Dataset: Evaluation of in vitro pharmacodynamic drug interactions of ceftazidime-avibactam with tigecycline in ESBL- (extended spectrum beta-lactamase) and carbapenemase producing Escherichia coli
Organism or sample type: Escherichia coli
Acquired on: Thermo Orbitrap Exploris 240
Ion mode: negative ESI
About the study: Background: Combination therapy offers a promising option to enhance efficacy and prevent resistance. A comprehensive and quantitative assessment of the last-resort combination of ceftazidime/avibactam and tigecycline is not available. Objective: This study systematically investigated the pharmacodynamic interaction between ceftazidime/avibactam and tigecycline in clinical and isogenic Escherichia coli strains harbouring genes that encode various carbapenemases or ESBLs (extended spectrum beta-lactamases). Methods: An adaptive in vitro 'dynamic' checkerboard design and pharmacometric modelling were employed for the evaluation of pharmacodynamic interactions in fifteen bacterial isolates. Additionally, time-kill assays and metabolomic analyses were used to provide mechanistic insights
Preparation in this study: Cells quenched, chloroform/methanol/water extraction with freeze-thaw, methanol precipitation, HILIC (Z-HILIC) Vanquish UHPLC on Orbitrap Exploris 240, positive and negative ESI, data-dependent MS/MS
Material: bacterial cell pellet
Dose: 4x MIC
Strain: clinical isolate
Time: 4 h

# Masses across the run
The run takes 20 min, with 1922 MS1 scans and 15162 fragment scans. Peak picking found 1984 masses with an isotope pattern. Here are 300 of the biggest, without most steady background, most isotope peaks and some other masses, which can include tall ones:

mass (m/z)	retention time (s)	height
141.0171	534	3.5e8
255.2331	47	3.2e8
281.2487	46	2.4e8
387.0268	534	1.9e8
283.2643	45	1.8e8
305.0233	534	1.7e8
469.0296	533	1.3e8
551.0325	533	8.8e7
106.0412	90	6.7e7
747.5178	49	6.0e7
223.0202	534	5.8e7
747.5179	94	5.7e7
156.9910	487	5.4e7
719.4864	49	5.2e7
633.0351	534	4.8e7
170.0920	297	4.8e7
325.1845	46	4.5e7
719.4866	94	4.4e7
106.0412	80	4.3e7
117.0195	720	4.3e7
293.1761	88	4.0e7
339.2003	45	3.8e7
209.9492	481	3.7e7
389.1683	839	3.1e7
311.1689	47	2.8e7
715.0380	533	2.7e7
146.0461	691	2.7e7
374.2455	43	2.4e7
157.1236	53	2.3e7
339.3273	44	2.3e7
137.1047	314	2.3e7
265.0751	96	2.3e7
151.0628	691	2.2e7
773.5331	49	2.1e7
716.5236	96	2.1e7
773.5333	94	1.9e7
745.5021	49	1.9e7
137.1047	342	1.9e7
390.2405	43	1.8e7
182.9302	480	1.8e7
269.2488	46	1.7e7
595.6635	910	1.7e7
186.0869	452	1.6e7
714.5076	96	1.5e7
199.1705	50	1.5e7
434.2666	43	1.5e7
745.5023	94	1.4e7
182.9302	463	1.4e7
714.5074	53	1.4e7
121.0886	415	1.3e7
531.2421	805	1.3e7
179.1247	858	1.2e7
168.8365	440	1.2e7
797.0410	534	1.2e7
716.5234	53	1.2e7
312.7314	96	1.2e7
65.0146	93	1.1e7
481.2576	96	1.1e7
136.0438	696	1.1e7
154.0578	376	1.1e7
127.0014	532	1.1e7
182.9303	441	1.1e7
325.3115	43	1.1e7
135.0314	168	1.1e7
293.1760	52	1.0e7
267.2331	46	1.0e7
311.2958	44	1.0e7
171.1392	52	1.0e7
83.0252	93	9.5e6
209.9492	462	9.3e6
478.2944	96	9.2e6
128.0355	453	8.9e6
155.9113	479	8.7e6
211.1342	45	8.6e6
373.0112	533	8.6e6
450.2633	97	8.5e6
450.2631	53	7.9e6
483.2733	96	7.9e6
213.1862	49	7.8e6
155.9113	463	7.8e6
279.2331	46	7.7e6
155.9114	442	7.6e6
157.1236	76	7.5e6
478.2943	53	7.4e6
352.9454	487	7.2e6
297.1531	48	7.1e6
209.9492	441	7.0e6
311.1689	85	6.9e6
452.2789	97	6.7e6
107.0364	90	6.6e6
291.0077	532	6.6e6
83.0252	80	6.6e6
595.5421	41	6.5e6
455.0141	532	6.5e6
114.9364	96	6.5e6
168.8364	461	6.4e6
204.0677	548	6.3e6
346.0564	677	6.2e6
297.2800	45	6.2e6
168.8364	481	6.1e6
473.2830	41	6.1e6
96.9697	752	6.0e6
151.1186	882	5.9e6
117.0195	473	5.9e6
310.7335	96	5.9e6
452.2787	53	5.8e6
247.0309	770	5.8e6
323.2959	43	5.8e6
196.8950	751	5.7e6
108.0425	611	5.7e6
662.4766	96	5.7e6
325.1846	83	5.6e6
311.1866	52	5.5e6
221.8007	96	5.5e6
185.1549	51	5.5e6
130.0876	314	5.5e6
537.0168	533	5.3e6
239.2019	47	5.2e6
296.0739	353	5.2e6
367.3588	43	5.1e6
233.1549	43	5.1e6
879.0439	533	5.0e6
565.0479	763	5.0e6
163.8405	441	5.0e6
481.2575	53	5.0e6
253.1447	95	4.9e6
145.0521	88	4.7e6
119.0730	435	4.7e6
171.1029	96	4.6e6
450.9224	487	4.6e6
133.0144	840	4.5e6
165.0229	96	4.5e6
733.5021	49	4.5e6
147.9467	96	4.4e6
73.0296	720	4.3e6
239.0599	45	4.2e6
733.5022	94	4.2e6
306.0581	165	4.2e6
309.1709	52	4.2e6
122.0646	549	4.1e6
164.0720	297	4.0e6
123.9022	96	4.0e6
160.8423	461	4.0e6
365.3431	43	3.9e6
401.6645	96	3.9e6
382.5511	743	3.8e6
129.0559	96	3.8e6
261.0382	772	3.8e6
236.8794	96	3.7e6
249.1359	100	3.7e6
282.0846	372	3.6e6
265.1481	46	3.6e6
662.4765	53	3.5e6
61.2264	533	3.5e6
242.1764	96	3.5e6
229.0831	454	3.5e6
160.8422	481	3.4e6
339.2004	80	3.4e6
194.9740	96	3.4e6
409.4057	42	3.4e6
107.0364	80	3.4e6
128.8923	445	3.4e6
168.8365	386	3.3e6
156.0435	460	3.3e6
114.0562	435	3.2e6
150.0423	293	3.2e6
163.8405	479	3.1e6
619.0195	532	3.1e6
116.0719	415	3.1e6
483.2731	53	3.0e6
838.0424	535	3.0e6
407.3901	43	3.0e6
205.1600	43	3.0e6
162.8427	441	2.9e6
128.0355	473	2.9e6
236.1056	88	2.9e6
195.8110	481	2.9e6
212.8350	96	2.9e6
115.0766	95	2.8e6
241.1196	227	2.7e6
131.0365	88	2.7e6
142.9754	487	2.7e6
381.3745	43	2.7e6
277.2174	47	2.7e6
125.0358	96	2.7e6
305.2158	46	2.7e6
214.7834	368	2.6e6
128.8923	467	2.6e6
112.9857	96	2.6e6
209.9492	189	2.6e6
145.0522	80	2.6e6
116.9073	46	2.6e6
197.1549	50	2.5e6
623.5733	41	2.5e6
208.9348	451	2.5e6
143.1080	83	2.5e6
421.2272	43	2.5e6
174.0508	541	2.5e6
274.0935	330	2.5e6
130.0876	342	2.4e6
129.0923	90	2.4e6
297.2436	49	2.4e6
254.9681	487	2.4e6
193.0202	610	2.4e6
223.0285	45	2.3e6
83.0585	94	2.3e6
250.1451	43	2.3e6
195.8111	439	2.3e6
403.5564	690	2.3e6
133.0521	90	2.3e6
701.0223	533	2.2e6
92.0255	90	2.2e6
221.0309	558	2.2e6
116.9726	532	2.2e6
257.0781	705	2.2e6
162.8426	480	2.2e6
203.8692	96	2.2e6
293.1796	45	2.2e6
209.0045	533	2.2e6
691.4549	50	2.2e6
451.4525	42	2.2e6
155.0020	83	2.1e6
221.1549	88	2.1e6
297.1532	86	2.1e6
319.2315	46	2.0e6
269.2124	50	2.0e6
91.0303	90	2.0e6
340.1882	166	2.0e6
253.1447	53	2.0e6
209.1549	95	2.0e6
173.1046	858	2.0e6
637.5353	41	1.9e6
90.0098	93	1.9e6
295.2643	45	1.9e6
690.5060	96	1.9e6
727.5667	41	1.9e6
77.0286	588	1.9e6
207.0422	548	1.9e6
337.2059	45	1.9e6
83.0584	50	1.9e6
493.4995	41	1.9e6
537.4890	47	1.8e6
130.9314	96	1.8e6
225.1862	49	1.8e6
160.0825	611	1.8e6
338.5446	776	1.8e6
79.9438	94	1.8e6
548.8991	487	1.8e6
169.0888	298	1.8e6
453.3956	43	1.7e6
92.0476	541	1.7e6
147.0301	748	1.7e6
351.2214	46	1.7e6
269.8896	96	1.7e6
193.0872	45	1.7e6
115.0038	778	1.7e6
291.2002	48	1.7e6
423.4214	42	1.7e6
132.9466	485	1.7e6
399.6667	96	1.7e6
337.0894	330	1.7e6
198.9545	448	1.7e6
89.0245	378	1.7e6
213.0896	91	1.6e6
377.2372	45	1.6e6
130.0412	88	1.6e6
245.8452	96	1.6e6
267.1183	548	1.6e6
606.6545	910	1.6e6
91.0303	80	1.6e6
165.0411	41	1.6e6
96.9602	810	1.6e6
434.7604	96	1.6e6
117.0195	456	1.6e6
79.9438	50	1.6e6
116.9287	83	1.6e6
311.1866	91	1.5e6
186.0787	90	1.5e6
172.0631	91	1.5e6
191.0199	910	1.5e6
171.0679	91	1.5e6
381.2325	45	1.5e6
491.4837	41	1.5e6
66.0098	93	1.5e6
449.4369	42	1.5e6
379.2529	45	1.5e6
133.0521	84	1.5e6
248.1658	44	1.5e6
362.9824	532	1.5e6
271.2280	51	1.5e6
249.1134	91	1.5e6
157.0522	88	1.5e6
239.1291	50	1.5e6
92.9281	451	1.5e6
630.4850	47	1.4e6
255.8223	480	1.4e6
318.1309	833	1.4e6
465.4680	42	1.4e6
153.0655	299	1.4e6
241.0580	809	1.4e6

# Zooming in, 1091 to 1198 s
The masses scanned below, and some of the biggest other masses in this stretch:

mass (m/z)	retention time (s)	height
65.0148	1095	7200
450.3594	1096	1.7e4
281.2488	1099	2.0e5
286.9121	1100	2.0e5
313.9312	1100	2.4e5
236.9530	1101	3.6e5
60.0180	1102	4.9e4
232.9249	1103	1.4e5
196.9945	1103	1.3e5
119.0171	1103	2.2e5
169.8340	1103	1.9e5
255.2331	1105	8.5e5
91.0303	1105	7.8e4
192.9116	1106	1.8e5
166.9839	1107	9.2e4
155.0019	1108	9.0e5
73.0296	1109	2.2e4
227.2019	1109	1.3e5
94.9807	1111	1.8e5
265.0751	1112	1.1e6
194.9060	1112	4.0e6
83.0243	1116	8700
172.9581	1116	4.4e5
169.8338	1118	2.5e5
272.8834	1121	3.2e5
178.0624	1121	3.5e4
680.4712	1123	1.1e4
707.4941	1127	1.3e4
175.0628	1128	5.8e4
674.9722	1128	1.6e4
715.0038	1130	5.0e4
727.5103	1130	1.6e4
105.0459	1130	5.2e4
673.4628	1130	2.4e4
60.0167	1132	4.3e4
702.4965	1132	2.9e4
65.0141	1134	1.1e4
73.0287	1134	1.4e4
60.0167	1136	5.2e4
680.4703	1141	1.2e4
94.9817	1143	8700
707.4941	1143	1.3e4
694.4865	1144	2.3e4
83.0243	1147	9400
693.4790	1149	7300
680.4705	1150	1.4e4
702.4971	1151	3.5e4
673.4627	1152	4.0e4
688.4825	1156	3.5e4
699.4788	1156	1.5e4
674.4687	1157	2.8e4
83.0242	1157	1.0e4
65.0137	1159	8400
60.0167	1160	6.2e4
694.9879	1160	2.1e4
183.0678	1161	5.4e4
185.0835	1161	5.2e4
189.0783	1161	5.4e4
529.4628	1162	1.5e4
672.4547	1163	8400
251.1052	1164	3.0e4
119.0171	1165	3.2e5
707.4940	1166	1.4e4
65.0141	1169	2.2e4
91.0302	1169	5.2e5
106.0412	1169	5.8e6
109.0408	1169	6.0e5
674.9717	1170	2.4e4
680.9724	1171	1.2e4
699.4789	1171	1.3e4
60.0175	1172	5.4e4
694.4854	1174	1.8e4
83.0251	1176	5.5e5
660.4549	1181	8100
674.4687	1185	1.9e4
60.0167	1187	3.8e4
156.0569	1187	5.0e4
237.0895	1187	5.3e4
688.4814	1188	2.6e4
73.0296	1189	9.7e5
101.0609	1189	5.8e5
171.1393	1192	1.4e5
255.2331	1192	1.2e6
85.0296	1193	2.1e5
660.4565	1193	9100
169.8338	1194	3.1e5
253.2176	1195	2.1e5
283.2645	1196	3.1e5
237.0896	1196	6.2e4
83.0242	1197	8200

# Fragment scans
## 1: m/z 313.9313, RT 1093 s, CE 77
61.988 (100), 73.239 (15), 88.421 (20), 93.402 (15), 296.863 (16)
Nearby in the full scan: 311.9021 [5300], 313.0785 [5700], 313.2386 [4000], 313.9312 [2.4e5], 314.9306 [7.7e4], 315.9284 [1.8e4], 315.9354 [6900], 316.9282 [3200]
Reads as inorganic or metal-containing ion. This scan alone may not settle the call.

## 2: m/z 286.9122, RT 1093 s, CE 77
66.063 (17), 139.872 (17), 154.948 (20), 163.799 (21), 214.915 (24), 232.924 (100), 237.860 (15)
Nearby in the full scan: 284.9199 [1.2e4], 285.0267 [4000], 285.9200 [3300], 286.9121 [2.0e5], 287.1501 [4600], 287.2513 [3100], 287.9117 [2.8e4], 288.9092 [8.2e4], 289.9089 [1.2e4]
Reads as inorganic or metal-containing ion. This scan alone may not settle the call.

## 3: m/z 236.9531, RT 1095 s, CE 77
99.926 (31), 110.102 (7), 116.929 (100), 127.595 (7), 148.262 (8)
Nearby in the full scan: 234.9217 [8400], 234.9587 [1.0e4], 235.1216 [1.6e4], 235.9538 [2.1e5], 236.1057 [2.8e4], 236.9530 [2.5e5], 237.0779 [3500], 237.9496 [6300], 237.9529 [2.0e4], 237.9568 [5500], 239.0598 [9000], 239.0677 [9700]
Reads as inorganic or metal-containing ion. This scan alone may not settle the call.

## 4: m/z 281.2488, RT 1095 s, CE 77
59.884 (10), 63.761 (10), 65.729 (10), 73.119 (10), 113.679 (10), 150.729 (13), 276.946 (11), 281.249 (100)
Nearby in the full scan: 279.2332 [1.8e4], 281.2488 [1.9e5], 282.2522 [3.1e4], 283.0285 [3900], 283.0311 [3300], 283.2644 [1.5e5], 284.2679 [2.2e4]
Ion formula C18H33O2-; adduct and structure open. This scan alone may not settle the call.

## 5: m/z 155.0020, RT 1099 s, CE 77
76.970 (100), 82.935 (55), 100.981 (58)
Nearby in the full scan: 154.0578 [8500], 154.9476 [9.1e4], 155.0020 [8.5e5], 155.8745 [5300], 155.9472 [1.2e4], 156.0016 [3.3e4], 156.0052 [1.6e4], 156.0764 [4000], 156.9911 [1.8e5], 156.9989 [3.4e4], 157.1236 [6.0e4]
Best ion formula, uncertain: C3H7O5S-.

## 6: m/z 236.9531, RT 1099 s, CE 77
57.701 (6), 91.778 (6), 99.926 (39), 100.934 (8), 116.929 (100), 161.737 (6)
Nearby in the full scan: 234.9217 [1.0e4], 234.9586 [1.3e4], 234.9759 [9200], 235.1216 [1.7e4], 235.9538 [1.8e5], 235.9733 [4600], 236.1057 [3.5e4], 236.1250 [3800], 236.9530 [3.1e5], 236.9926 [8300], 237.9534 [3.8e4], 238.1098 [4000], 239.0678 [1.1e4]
Reads as inorganic or metal-containing ion. This scan alone may not settle the call.

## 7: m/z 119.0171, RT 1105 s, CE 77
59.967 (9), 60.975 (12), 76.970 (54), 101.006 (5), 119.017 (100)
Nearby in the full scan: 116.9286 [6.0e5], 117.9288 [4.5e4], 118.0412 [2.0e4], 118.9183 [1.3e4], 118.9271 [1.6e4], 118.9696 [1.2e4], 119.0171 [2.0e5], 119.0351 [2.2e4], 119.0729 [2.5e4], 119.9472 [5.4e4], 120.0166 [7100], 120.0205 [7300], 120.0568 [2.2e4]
Best ion formula, uncertain: C4H7O2S-. Likely class: Sulfonyls.
Peak assignments:
m/z 119.017 precursor
m/z 101.006 C4H5OS- (loss of H2O)
m/z 76.970 CHO2S- (loss of C3H6)
m/z 60.975 CHOS- (loss of C3H6O)

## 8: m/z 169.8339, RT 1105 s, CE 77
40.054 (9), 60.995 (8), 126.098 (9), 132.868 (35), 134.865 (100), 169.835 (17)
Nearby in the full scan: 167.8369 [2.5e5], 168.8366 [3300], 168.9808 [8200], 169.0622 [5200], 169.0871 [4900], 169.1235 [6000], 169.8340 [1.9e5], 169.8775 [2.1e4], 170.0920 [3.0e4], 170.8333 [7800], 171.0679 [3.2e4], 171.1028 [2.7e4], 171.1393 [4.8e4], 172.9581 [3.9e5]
Reads as inorganic or metal-containing ion. This scan alone may not settle the call.

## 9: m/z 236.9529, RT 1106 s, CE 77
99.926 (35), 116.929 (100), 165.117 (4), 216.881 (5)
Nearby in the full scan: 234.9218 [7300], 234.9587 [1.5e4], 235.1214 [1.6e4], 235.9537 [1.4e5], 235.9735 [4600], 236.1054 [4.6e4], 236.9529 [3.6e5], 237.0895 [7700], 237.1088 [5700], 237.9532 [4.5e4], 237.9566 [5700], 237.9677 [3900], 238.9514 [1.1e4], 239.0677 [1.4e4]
Reads as inorganic or metal-containing ion.

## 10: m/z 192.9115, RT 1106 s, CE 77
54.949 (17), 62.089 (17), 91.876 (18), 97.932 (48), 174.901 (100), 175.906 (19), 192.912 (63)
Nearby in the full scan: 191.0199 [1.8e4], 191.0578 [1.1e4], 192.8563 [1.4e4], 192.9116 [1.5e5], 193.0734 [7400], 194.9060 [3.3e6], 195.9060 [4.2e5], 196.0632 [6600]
Reads as inorganic or metal-containing ion. This scan alone may not settle the call.

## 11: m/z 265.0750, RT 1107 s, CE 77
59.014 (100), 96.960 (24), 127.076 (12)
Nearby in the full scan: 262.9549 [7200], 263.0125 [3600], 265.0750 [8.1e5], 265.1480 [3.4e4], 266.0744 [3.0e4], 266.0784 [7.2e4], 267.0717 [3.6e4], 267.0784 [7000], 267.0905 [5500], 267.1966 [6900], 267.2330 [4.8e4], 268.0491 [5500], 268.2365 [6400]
Ion C10H17O6S-, likely [M-H]- of C10H18O6S; structure open.
Peak assignments:
m/z 127.076 C7H11O2-
m/z 96.960 HO4S-
m/z 59.014 C2H3O2-

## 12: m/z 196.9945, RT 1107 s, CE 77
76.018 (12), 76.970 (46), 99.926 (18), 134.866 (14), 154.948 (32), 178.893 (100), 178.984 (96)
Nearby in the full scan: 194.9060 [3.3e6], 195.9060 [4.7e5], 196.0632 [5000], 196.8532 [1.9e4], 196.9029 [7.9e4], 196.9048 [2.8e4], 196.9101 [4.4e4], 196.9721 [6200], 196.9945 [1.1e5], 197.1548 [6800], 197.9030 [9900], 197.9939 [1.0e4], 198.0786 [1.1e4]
Reads as inorganic or metal-containing ion. The spectrum may be mixed.

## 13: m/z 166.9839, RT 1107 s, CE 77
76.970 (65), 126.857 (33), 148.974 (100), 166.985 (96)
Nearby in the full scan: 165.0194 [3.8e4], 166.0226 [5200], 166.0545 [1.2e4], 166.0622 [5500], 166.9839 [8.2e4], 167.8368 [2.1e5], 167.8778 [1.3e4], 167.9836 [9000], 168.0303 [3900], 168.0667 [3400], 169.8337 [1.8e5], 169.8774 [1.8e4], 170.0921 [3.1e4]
Best ion formula, uncertain: C4H7O3S2-. This scan alone may not settle the call.
Peak assignments:
m/z 166.985 precursor
m/z 148.974 C4H5O2S2- (loss of H2O)
m/z 76.970 CHO2S- (loss of C3H6OS)

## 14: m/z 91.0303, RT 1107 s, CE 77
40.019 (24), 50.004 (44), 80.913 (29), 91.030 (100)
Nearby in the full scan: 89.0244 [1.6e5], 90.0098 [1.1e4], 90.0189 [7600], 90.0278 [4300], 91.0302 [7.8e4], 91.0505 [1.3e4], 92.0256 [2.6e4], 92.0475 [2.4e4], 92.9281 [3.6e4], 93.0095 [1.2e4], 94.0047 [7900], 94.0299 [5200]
Ion formula C5H3N2-; adduct and structure open.

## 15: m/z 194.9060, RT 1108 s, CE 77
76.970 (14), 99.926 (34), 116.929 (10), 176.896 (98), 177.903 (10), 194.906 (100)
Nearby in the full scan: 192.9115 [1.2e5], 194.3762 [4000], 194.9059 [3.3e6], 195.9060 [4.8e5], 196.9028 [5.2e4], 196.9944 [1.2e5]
Reads as inorganic or metal-containing ion.

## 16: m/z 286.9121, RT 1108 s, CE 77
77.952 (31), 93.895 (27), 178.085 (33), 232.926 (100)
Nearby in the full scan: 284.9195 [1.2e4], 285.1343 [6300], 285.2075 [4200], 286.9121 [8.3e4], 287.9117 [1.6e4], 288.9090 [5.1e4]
Reads as inorganic or metal-containing ion.

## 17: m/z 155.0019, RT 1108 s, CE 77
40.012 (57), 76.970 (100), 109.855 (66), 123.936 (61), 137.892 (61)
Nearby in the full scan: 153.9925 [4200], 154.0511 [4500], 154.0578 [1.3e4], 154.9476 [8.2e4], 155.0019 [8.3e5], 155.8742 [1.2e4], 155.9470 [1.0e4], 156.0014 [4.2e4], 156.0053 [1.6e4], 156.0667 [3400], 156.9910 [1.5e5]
Best ion formula, uncertain: C3H7O5S-. This scan alone may not settle the call.

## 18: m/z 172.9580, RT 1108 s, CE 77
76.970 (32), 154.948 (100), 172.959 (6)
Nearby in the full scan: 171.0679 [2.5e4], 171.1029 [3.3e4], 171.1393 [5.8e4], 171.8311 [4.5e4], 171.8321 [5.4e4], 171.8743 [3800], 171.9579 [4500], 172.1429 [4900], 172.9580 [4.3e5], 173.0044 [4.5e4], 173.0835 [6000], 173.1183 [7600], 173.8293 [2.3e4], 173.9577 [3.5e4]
Best ion formula, uncertain: C2H5O5S2-. This scan alone may not settle the call.
Peak assignments:
m/z 172.959 precursor
m/z 154.948 C2H3O4S2- (loss of H2O)
m/z 76.970 CHO2S- (loss of CH4O3S)

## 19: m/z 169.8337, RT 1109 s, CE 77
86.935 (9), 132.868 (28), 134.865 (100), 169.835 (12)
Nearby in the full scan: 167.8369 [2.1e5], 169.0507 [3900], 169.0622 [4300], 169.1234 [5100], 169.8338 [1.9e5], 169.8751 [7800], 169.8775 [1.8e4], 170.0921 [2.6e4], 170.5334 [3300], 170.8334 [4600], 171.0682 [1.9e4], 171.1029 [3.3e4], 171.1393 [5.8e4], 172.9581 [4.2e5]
Reads as inorganic or metal-containing ion. This scan alone may not settle the call.

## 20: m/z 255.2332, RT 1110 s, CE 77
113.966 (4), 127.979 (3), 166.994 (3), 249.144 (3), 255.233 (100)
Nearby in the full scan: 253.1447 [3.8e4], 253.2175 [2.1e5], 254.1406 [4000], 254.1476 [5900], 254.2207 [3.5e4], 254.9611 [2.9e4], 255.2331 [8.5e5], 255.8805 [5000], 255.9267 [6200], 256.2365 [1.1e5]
Ion formula C16H31O2-; adduct and structure open.

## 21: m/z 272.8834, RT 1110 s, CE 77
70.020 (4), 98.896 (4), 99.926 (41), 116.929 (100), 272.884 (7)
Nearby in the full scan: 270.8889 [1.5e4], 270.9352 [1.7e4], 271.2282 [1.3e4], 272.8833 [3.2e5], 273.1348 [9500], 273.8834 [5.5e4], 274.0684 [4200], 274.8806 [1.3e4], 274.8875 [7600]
Reads as inorganic or metal-containing ion.

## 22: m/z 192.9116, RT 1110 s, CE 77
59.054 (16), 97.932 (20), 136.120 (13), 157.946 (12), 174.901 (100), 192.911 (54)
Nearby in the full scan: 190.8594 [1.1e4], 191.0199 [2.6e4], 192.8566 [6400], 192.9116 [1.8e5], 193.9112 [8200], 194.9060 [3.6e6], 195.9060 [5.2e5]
Reads as inorganic or metal-containing ion.

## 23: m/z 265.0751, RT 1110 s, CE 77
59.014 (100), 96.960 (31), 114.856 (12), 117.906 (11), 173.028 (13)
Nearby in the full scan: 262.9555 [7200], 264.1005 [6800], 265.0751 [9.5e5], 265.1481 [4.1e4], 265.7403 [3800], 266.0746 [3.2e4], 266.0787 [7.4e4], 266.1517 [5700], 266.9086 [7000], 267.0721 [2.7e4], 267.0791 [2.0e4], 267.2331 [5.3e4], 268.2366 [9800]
Best ion formula, uncertain: C10H17O6S-.
Peak assignments:
m/z 173.028 C7H9O3S- (loss of C3H8O3)
m/z 96.960 HO4S-
m/z 59.014 C2H3O2-

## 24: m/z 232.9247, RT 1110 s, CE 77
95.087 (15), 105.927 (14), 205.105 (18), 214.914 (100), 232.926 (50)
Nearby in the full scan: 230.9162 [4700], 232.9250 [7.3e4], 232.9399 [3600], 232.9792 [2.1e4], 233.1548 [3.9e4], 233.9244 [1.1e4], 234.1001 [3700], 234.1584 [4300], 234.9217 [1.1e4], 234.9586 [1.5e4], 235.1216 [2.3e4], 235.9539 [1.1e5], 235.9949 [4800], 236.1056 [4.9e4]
Reads as inorganic or metal-containing ion.

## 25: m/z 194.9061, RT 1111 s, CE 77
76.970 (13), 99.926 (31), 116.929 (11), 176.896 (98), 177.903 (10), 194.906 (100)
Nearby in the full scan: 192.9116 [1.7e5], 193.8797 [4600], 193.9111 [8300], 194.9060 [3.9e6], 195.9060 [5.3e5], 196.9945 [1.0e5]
Reads as inorganic or metal-containing ion.

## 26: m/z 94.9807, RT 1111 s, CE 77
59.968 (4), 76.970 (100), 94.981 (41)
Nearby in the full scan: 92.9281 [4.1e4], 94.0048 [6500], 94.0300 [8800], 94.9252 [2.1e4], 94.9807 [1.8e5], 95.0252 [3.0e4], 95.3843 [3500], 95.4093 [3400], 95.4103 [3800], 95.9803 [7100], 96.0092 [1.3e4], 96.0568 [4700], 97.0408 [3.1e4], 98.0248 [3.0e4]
Ion formula CH3O3S-; adduct and structure open. This scan alone may not settle the call.
Peak assignments:
m/z 94.981 precursor
m/z 76.970 CHO2S- (loss of H2O)
Possible structures for CH4O3S [M-H]- (probability):
Methanesulfonic acid, CS(=O)(=O)O, p=0.23
C=S(=O)(O)O, p=0.03
other, p=0.74

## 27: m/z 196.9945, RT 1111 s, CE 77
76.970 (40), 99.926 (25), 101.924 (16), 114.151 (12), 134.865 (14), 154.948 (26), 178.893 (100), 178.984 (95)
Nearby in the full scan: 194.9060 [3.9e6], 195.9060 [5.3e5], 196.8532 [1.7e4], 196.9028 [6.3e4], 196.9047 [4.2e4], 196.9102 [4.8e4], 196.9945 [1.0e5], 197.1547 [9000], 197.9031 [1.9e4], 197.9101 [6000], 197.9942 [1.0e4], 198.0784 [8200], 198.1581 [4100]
Reads as inorganic or metal-containing ion. The spectrum may be mixed.

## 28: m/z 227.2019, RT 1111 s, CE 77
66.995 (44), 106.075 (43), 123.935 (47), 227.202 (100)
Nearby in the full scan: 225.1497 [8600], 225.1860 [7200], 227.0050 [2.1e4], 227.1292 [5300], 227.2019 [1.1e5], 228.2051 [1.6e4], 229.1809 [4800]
Ion formula C14H27O2-; adduct and structure open. Some main peaks are unassigned, so the spectrum may be mixed.

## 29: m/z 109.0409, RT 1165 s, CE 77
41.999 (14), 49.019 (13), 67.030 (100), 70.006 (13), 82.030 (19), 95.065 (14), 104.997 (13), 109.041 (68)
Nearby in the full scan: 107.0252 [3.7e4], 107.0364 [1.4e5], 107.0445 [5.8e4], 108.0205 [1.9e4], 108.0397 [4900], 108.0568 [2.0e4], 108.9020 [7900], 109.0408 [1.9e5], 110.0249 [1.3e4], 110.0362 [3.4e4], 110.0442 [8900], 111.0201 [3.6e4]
Ion formula C5H5N2O-; adduct and structure open.
Peak assignments:
m/z 109.041 precursor
m/z 82.030 C4H4NO- (loss of HCN)
m/z 67.030 C3H3N2- (loss of C2H2O)
m/z 41.999 CNO- (loss of C4H5N)

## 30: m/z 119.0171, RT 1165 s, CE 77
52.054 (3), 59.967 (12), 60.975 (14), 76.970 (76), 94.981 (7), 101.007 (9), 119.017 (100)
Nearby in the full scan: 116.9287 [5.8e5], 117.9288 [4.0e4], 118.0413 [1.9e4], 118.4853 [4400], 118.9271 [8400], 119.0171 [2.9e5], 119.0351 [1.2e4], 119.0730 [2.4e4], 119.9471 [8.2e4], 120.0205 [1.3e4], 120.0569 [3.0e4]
Best ion formula, uncertain: C4H7O2S-. Likely class: Sulfonyls.
Peak assignments:
m/z 119.017 precursor
m/z 101.007 C4H5OS- (loss of H2O)
m/z 76.970 CHO2S- (loss of C3H6)
m/z 60.975 CHOS- (loss of C3H6O)

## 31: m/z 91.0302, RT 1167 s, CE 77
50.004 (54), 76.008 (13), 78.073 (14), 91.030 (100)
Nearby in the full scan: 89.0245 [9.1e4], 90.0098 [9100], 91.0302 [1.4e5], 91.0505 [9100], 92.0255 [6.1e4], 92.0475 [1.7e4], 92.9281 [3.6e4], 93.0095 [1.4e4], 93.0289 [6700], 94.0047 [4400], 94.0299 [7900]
Ion formula C5H3N2-; adduct and structure open.
Peak assignments:
m/z 91.030 precursor
m/z 50.004 C3N- (loss of C2H3N)

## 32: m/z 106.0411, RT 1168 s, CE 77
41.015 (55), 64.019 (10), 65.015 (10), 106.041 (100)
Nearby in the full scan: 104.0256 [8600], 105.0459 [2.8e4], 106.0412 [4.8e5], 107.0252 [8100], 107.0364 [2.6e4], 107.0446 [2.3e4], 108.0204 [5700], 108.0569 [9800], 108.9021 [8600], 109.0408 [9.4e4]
Ion C5H4N3-, likely [M-H]- of C5H5N3; structure open.
Peak assignments:
m/z 106.041 precursor
m/z 65.015 C3HN2- (loss of C2H3N)
m/z 64.019 C4H2N- (loss of CH2N2)
Possible structures for C5H5N3 [M-H]- (probability):
5-ethynyl-1H-imidazol-2-amine, C#Cc1cnc(N)[nH]1, p=0.10
CC(CC#N)=NC#N (in silico), p=0.04
other, p=0.86

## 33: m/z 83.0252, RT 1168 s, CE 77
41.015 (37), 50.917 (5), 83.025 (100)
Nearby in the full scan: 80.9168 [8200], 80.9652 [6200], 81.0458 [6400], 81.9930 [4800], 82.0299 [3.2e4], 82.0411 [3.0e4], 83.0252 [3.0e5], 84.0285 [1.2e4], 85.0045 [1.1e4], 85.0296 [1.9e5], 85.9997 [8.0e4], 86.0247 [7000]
Ion C3H3N2O-, likely [M-H]- of C3H4N2O; structure open.
Possible structures for C3H4N2O [M-H]- (probability):
N-cyanoacetamide, CC(=O)NC#N, p=0.20
other, p=0.80

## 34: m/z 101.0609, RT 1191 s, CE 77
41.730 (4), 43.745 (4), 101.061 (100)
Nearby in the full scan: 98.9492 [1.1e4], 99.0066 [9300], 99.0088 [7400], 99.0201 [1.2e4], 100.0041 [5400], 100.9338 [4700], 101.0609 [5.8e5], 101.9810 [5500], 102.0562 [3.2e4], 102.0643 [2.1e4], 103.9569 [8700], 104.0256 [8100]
Ion formula C5H9O2-; adduct and structure open. This scan alone may not settle the call.

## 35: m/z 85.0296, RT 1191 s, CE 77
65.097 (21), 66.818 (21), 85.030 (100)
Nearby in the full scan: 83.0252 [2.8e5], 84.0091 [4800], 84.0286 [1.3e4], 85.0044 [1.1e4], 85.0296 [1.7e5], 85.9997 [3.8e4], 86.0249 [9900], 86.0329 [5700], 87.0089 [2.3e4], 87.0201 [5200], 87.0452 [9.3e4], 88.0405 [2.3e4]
Best ion formula, uncertain: C4H5O2-. This scan alone may not settle the call.

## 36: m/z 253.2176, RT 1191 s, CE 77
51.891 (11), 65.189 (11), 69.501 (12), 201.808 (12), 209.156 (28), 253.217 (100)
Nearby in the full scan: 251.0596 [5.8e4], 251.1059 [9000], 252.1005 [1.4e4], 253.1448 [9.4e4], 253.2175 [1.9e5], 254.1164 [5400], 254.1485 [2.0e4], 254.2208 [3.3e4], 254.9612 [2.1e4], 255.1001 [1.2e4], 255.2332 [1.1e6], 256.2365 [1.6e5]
Ion formula C16H29O2-; adduct and structure open. This scan alone may not settle the call.

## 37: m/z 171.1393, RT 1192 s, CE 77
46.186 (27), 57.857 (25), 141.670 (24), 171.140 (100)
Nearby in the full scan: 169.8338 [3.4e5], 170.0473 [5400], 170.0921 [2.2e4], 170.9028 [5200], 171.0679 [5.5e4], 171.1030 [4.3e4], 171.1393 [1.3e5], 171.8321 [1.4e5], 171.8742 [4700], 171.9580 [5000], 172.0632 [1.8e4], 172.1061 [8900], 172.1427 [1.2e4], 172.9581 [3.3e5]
Ion formula C10H19O2-; adduct and structure open. This scan alone may not settle the call.

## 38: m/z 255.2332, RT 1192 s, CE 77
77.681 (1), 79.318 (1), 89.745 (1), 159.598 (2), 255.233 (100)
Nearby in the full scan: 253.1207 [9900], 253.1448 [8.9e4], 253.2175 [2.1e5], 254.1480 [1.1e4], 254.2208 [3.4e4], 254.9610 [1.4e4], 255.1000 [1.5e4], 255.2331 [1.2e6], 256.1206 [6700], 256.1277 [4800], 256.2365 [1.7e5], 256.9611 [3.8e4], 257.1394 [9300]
Ion formula C16H31O2-; adduct and structure open. This scan alone may not settle the call.

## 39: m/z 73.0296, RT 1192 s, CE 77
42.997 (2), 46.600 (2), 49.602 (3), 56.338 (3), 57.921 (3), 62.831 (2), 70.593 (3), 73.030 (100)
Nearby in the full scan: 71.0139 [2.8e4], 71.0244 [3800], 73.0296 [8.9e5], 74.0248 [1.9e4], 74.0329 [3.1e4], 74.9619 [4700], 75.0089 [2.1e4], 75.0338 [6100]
Ion formula C3H5O2-; adduct and structure open. This scan alone may not settle the call.

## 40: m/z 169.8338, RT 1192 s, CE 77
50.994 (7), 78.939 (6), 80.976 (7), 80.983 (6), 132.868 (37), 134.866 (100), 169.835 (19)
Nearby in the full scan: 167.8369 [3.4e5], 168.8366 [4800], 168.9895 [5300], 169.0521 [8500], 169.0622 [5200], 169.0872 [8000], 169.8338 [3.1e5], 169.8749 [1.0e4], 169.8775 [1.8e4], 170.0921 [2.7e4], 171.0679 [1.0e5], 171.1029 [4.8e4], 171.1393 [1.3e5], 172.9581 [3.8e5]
Reads as inorganic or metal-containing ion.

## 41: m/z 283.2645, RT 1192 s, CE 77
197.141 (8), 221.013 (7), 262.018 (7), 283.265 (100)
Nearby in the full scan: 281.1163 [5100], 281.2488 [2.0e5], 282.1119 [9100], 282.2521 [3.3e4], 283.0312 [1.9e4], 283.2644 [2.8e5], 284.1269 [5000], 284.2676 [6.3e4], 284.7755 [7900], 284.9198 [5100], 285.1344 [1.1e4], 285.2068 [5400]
Ion formula C18H35O2-; adduct and structure open.

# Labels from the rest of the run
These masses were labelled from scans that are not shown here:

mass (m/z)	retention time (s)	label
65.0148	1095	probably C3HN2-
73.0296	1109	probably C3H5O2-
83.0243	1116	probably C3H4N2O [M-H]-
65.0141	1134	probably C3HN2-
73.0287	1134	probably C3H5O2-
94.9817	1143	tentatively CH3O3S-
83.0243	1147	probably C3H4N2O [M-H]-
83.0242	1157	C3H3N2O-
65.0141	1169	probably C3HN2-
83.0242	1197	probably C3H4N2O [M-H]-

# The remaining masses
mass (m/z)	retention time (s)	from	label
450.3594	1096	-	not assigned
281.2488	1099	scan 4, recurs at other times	probably C18H33O2- (perhaps background, or a peak's tail)
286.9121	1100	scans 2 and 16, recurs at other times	probably an inorganic or metal-containing ion (perhaps background, or a peak's tail)
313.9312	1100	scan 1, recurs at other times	probably an inorganic or metal-containing ion (perhaps background, or a peak's tail)
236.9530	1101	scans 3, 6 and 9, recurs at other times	probably an inorganic or metal-containing ion (perhaps background, or a peak's tail)
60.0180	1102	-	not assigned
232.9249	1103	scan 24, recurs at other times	probably an inorganic or metal-containing ion (perhaps background, or a peak's tail)
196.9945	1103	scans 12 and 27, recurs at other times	probably an inorganic or metal-containing ion (perhaps background, or a peak's tail)
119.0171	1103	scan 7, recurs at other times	tentatively C4H7O2S- (perhaps background, or a peak's tail)
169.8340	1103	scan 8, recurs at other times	probably an inorganic or metal-containing ion (perhaps background, or a peak's tail)
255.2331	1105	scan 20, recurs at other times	probably C16H31O2- (perhaps background, or a peak's tail)
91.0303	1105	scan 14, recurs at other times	probably C5H3N2- (perhaps background, or a peak's tail)
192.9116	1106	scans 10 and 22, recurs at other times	probably an inorganic or metal-containing ion (perhaps background, or a peak's tail)
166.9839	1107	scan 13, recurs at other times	tentatively C4H7O3S2- (perhaps background, or a peak's tail)
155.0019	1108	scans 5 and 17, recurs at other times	tentatively C3H7O5S- (perhaps background, or a peak's tail)
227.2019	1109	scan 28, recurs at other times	probably C14H27O2- (the spectrum may be mixed) (perhaps background, or a peak's tail)
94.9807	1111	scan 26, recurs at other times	probably CH3O3S- (perhaps background, or a peak's tail)
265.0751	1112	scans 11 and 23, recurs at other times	probably C10H18O6S [M-H]- (perhaps background, or a peak's tail)
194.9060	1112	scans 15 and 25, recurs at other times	probably an inorganic or metal-containing ion (perhaps background, or a peak's tail)
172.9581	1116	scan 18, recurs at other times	tentatively C2H5O5S2- (perhaps background, or a peak's tail)
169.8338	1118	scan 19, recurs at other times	probably an inorganic or metal-containing ion (perhaps background, or a peak's tail)
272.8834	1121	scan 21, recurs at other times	probably an inorganic or metal-containing ion (perhaps background, or a peak's tail)
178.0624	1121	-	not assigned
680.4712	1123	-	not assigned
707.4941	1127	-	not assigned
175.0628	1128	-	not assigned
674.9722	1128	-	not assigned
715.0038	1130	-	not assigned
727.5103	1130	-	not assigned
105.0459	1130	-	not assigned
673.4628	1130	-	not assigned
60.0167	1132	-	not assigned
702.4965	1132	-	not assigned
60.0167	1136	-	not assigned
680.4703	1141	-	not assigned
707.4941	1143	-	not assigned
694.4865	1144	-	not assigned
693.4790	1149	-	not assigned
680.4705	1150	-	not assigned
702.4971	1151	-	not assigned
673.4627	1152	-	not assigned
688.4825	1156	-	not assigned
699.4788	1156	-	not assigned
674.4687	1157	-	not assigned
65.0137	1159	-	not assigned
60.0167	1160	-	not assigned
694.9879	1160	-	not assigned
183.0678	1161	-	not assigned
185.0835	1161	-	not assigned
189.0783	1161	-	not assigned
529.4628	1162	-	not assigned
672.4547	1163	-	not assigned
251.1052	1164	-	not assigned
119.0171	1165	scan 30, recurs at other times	tentatively C4H7O2S- (perhaps background, or a peak's tail)
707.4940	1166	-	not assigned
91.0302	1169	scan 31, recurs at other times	C5H3N2- (perhaps background, or a peak's tail)
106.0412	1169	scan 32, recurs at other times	probably C5H5N3 [M-H]- (perhaps background, or a peak's tail)
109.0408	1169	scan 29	C5H5N2O-
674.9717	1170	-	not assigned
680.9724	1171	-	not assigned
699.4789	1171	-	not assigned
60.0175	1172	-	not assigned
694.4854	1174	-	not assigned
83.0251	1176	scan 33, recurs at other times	probably C3H4N2O [M-H]- (perhaps background, or a peak's tail)
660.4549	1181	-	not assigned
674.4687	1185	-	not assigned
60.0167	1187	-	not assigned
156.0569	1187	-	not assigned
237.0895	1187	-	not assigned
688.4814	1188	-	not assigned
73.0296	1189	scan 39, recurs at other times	probably C3H5O2- (perhaps background, or a peak's tail)
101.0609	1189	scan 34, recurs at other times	probably C5H9O2- (perhaps background, or a peak's tail)
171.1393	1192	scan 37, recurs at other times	probably C10H19O2- (perhaps background, or a peak's tail)
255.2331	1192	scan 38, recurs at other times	probably C16H31O2- (perhaps background, or a peak's tail)
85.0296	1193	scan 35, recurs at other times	tentatively C4H5O2- (perhaps background, or a peak's tail)
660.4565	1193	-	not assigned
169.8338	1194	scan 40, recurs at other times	probably an inorganic or metal-containing ion (perhaps background, or a peak's tail)
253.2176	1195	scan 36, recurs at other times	probably C16H29O2- (perhaps background, or a peak's tail)
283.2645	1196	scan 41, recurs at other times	probably C18H35O2- (perhaps background, or a peak's tail)
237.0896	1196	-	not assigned